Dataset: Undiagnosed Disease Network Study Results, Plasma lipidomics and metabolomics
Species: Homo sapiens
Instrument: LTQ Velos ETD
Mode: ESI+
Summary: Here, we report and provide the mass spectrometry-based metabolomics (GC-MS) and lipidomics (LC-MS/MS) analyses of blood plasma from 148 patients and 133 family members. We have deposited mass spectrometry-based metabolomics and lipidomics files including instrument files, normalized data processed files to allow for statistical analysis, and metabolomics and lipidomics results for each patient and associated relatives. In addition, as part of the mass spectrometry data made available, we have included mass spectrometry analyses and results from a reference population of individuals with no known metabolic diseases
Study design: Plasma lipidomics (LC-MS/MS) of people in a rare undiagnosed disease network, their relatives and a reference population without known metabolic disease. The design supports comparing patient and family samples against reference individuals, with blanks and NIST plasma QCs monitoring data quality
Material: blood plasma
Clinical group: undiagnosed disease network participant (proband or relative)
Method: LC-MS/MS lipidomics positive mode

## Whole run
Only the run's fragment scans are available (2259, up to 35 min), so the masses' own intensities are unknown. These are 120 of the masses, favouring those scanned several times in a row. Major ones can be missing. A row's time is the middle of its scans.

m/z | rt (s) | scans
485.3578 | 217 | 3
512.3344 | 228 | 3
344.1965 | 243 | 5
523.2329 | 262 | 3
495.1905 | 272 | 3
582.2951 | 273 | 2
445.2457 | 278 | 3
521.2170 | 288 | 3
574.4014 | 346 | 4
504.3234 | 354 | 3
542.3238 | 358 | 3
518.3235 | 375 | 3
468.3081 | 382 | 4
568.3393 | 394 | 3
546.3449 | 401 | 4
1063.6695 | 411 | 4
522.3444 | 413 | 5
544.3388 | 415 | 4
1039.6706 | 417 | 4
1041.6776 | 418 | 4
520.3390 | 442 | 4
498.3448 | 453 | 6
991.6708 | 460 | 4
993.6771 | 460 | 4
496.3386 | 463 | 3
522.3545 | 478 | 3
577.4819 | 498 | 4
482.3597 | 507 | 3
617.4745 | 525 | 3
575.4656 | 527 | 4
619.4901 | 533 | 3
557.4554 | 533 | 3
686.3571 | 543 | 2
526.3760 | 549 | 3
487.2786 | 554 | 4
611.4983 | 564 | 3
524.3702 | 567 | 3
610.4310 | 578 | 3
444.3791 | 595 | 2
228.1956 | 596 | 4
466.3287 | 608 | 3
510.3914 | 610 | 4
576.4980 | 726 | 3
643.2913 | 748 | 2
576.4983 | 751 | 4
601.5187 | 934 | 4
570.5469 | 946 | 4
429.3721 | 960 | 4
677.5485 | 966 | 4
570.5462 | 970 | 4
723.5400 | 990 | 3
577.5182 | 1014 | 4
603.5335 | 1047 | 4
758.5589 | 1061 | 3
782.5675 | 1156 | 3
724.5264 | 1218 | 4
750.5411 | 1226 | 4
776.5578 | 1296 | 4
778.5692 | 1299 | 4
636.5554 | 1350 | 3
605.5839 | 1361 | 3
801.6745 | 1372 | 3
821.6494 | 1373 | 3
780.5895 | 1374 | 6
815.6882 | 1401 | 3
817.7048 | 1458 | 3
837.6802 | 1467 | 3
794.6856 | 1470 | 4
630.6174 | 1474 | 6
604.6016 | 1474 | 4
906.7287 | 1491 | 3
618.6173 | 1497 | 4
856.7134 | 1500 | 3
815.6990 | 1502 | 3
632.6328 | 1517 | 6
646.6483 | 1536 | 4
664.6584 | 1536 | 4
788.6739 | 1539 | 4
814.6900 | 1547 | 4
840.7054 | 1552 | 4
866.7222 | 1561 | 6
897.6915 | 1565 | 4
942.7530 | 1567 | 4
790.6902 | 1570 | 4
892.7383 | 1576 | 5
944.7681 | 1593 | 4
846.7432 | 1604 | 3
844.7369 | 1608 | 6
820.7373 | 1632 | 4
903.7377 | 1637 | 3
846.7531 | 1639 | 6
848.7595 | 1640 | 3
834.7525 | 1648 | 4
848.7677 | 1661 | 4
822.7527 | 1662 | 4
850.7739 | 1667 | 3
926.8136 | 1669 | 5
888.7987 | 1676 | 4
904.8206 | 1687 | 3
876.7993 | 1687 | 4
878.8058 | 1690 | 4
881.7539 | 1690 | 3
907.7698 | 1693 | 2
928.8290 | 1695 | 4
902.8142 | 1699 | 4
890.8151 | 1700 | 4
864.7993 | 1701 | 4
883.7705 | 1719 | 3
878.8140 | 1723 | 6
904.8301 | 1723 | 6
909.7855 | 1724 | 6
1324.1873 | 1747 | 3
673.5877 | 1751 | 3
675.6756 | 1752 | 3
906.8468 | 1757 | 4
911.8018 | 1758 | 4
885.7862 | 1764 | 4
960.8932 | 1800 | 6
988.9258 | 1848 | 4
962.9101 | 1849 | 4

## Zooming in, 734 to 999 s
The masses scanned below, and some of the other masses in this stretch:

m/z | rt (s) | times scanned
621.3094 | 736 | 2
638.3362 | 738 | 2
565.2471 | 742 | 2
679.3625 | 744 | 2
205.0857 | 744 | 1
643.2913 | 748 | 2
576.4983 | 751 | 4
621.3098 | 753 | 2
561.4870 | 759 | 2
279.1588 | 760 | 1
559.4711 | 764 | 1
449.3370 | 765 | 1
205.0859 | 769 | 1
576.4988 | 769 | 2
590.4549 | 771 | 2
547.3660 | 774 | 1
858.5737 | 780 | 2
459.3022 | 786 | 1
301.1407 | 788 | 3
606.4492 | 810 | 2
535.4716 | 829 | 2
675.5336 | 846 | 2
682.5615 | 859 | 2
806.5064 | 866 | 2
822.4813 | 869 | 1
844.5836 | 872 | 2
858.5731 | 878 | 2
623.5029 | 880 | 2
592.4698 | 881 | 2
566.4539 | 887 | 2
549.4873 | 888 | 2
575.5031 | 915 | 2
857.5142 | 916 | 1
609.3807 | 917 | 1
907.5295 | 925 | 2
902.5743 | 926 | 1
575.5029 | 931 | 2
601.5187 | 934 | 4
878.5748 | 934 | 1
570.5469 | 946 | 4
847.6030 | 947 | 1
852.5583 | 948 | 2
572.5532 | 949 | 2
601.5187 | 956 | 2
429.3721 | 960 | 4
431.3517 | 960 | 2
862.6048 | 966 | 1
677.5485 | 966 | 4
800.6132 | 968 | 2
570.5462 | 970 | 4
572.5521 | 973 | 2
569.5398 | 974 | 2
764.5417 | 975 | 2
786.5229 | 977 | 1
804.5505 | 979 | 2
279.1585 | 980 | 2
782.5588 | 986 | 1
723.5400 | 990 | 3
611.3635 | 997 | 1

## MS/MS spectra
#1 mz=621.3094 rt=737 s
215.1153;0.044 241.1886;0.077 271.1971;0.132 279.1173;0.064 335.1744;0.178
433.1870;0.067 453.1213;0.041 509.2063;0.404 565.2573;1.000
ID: Ion formula C33H51O7P2+; adduct and structure open. A better scan would help confirm this. Some main peaks are unassigned, so the spectrum may be mixed.

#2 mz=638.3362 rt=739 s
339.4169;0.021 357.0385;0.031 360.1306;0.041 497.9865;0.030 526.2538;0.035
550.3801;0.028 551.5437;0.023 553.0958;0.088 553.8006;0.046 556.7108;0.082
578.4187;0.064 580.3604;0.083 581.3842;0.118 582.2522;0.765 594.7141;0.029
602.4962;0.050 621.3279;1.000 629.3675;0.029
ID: Tentative composition C33H54NO7P2+. Another ion of the same compound would help confirm this. Some main peaks are unassigned, so the spectrum may be mixed.

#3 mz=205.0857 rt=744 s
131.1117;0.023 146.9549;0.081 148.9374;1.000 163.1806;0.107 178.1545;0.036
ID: Tentative composition C12H13O3+. A better scan would help confirm this. Some main peaks are unassigned, so the spectrum may be mixed.

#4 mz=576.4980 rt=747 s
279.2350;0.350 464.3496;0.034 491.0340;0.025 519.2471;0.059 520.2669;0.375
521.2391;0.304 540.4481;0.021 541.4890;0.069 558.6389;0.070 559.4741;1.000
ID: Tentative composition C36H66NO4+. Some main peaks are unassigned, so the spectrum may be mixed.

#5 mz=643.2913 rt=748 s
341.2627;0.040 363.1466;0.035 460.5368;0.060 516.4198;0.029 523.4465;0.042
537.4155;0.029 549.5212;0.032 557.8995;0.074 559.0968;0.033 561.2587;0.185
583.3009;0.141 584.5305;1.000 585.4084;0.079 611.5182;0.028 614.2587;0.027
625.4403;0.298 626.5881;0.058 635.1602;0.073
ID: Ion formula C33H50NaO7P2+; adduct and structure open. Another ion of the same compound would help confirm this.

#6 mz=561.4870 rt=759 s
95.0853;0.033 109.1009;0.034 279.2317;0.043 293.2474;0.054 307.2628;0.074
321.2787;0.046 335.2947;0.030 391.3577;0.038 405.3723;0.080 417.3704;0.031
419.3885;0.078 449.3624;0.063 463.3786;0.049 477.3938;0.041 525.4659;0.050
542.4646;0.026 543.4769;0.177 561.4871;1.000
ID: Ion formula C36H65O4+; adduct and structure open. Class: Fatty Acyls.
Annotated peaks: 95.0853: C7H11+; 109.1009: C8H13+; 279.2317: C18H31O2+; 293.2474: C19H33O2+; 307.2628: C20H35O2+; 321.2787: C21H37O2+; 335.2947: C22H39O2+; 391.3577: C26H47O2+; 405.3723: C27H49O2+; 419.3885: C28H51O2+; 449.3624: C28H49O4+; 463.3786: C29H51O4+; 477.3938: C30H53O4+; 525.4659: C36H61O2+; 543.4769: C36H63O3+; 561.4871: C36H65O4+ (precursor)

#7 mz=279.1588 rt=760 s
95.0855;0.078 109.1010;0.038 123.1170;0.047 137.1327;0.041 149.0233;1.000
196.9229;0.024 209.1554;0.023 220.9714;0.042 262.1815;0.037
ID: C16H23O4+; most likely C16H22O4 as [M+H]+. No structure assigned. Class: Benzene and substituted derivatives.
Annotated peaks: 95.0855: C7H11+; 123.1170: C9H15+; 137.1327: C10H17+; 149.0233: C8H5O3+

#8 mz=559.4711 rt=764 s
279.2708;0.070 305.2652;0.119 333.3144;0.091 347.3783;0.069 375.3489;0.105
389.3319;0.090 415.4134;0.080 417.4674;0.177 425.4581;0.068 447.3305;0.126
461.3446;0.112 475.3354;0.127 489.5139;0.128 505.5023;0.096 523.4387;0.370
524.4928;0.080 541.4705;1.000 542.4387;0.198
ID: Tentative composition C36H63O4+. Some main peaks are unassigned, so the spectrum may be mixed.

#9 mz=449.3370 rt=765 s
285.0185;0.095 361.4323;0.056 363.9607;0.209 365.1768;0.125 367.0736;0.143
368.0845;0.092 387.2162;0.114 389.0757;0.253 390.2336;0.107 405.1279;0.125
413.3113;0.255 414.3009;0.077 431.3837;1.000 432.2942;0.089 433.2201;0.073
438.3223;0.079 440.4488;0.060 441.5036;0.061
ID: Tentative composition C26H45N2O4+. A better scan would help confirm this. Some main peaks are unassigned, so the spectrum may be mixed.

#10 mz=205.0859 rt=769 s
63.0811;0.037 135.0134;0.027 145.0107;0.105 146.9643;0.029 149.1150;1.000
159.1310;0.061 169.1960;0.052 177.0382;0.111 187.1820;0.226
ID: Tentative composition C12H13O3+. A better scan would help confirm this. Some main peaks are unassigned, so the spectrum may be mixed.

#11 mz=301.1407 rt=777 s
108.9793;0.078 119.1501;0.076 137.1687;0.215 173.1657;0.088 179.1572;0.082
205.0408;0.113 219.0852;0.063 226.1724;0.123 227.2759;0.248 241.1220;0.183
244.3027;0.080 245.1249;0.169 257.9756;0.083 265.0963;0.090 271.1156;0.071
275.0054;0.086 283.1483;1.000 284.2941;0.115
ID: Ion formula C16H22NaO4+; adduct and structure open. Another ion of the same compound would help confirm this. Some main peaks are unassigned, so the spectrum may be mixed.

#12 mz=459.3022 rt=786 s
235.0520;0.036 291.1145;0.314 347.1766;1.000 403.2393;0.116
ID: Tentative composition C28H44O3P+. Class: Benzene and substituted derivatives.
Ranked candidates for C28H43O3P [M+H]+: 45% bis(2,4-ditert-butylphenyl) hydrogen phosphite, CC(C)(C)c1ccc(OP(O)Oc2ccc(C(C)(C)C)cc2C(C)(C)C)c(C(C)(C)C)c1; 55% something else
Annotated peaks: 291.1145: C16H20O3P+; 347.1766: C20H28O3P+; 403.2393: C24H36O3P+

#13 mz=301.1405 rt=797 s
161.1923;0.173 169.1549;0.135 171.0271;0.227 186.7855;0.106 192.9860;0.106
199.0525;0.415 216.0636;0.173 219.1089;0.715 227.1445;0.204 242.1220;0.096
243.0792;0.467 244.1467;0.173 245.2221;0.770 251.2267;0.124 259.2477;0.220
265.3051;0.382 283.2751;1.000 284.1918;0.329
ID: Ion formula C16H22NaO4+; adduct and structure open. Another ion of the same compound would help confirm this. Some main peaks are unassigned, so the spectrum may be mixed.

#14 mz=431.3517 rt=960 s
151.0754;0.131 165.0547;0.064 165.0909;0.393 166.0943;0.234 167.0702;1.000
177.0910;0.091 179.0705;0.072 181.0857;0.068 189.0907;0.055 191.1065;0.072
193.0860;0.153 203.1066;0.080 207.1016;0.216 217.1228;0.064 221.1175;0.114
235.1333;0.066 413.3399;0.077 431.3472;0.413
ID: Tentative composition C28H47O3+.
Annotated peaks: 151.0754: C9H11O2+; 165.0547: C9H9O3+; 165.0909: C10H13O2+; 167.0702: C9H11O3+; 177.0910: C11H13O2+; 179.0705: C10H11O3+; 181.0857: C10H13O3+; 189.0907: C12H13O2+; 191.1065: C12H15O2+; 193.0860: C11H13O3+; 203.1066: C13H15O2+; 207.1016: C12H15O3+; 217.1228: C14H17O2+; 221.1175: C13H17O3+; 235.1333: C14H19O3+; 413.3399: C28H45O2+; 431.3472: C28H47O3+ (precursor)

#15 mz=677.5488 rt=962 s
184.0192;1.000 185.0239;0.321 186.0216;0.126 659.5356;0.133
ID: Tentative composition C37H76N2O6P+. What was isolated is the M+2 isotope of that ion.

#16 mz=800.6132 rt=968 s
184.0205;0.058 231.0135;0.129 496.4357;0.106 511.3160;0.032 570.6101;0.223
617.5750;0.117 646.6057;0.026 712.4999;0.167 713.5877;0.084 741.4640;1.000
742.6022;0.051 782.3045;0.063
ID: Tentative composition C45H87NO8P+. A better scan would help confirm this. Some main peaks are unassigned, so the spectrum may be mixed.

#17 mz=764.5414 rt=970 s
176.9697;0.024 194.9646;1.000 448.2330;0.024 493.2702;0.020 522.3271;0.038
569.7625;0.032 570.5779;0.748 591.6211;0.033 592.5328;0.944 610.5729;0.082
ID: Tentative composition C40H79NO10P+. A better scan would help confirm this.

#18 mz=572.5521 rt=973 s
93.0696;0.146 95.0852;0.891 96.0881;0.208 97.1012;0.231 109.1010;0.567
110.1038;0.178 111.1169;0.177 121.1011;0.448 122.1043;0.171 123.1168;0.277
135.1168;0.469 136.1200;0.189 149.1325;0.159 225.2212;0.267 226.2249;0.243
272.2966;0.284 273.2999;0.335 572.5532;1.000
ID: Fragments with one fitting formula: 149.1325 C11H17+, 135.1168 C10H15+, 123.1168 C9H15+, 121.1011 C9H13+, 111.1169 C8H15+, 109.1010 C8H13+, 97.1012 C7H13+, 95.0852 C7H11+, 93.0696 C7H9+. Formula: undetermined. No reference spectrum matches.

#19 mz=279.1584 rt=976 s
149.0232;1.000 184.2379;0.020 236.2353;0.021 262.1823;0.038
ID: C16H23O4+; most likely C16H22O4 as [M+H]+. No structure assigned. Class: Benzene and substituted derivatives.
Ranked candidates for C16H22O4 [M+H]+: 11% Diisobutyl phthalate, CC(C)COC(=O)c1ccccc1C(=O)OCC(C)C; 9% Dibutyl phthalate, CCCCOC(=O)c1ccccc1C(=O)OCCCC; 8% Octyl hydrogen phthalate, CCCCCCCCOC(=O)c1ccccc1C(=O)O; 72% something else
Annotated peaks: 149.0232: C8H5O3+

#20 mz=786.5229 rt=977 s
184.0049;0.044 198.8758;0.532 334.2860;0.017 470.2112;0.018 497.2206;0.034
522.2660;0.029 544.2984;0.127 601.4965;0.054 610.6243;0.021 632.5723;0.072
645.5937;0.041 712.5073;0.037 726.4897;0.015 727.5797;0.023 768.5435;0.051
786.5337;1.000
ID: Tentative composition C40H78NNaO10P+. Another ion of the same compound would help confirm this.

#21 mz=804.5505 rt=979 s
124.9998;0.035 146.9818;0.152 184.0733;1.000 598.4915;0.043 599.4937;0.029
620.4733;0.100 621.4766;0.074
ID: Lipid PC 38:7 (C46H78NO8P, [M+H]+); chains and positions are not fixed.
Annotated peaks: 184.0733: C5H15NO4P+

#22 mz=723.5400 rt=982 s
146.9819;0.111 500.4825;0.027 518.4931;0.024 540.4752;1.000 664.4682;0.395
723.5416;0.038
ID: Tentatively the lipid SM 34:2;O2 (C39H77N2O6P, [M+Na]+).
Annotated peaks: 146.9819: C2H5NaO4P+; 664.4682: C36H68NNaO6P+; 723.5416: C39H77N2NaO6P+ (precursor)

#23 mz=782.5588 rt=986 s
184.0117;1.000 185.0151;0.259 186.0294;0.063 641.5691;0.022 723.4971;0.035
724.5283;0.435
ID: Tentative composition C44H79NO8P+. What was isolated is the M+2 isotope of that ion.

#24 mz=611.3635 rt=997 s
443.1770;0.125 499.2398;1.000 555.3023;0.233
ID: Tentative composition C40H52O3P+. Class: Benzene and substituted derivatives.
Ranked candidates for C40H51O3P [M+H]+: 10% CC(C)(C)c1ccc(OP(Oc2ccc(-c3ccccc3)cc2)Oc2ccc(C(C)(C)C)cc2C(C)(C)C)c(C(C)(C)C)c1 (in silico); 90% something else
Annotated peaks: 443.1770: C28H28O3P+; 499.2398: C32H36O3P+; 555.3023: C36H44O3P+

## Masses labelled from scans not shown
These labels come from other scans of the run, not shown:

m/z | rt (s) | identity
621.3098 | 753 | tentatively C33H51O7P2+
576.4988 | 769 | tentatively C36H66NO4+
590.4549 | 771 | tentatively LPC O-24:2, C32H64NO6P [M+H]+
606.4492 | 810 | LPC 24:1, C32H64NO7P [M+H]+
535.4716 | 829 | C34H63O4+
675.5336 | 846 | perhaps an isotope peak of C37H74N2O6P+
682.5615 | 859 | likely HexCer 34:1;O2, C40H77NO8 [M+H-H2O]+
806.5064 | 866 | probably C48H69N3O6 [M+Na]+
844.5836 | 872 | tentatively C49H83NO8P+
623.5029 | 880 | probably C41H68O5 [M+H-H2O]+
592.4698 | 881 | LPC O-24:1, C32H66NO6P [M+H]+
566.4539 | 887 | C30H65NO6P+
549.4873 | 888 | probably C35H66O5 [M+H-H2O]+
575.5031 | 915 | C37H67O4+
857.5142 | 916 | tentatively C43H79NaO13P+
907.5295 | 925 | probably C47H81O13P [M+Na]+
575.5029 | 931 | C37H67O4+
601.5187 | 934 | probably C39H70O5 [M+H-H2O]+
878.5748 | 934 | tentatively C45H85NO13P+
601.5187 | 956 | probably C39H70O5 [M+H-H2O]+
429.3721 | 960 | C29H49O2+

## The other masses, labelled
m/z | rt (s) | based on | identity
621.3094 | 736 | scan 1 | probably C33H51O7P2+ (the spectrum may be mixed)
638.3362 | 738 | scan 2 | tentatively C33H54NO7P2+ (the spectrum may be mixed)
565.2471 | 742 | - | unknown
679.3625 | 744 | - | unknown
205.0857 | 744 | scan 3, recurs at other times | tentatively C12H13O3+ (the spectrum may be mixed) (perhaps background, or a peak's tail)
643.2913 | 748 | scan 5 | probably C33H50NaO7P2+
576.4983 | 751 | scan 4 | tentatively C36H66NO4+ (the spectrum may be mixed)
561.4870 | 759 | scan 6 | C36H65O4+
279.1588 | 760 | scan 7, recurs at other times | probably C16H22O4 [M+H]+ (perhaps background, or a peak's tail)
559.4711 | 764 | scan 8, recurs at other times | tentatively C36H63O4+ (the spectrum may be mixed) (perhaps background, or a peak's tail)
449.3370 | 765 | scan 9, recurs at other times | tentatively C26H45N2O4+ (the spectrum may be mixed) (perhaps background, or a peak's tail)
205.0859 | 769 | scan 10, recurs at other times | tentatively C12H13O3+ (the spectrum may be mixed) (perhaps background, or a peak's tail)
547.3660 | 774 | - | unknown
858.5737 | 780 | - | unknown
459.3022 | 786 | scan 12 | tentatively C28H44O3P+
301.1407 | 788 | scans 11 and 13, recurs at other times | probably C16H22NaO4+ (the spectrum may be mixed) (perhaps background, or a peak's tail)
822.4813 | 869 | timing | probably [M+K]+ of the molecule that gives 806.5064 (C48H69N3O6)
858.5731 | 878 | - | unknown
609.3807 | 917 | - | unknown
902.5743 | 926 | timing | probably [M+NH4]+ of the molecule that gives 907.5295 (C47H81O13P)
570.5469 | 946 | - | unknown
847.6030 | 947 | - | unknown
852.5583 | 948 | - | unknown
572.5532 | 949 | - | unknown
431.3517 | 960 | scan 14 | tentatively C28H47O3+
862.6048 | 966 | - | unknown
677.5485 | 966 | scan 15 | perhaps an isotope peak of C37H76N2O6P+
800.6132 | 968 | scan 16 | tentatively C45H87NO8P+ (the spectrum may be mixed)
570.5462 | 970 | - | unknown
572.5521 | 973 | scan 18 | unknown
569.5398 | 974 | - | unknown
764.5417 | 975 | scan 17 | tentatively C40H79NO10P+
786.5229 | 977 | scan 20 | tentatively C40H78NNaO10P+
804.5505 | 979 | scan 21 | PC 38:7, C46H78NO8P [M+H]+
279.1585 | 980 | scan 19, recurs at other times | probably C16H22O4 [M+H]+ (perhaps background, or a peak's tail)
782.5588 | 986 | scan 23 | perhaps an isotope peak of C44H79NO8P+
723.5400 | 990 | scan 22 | tentatively SM 34:2;O2, C39H77N2O6P [M+Na]+
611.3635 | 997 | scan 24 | tentatively C40H52O3P+

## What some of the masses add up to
- At 866 s, 2 masses probably come from one molecule, C48H69N3O6: 806.5064 [M+Na]+ and 822.4813 [M+K]+.
- At 925 s, 2 masses probably come from one molecule, C47H81O13P: 907.5295 [M+Na]+ and 902.5743 [M+NH4]+.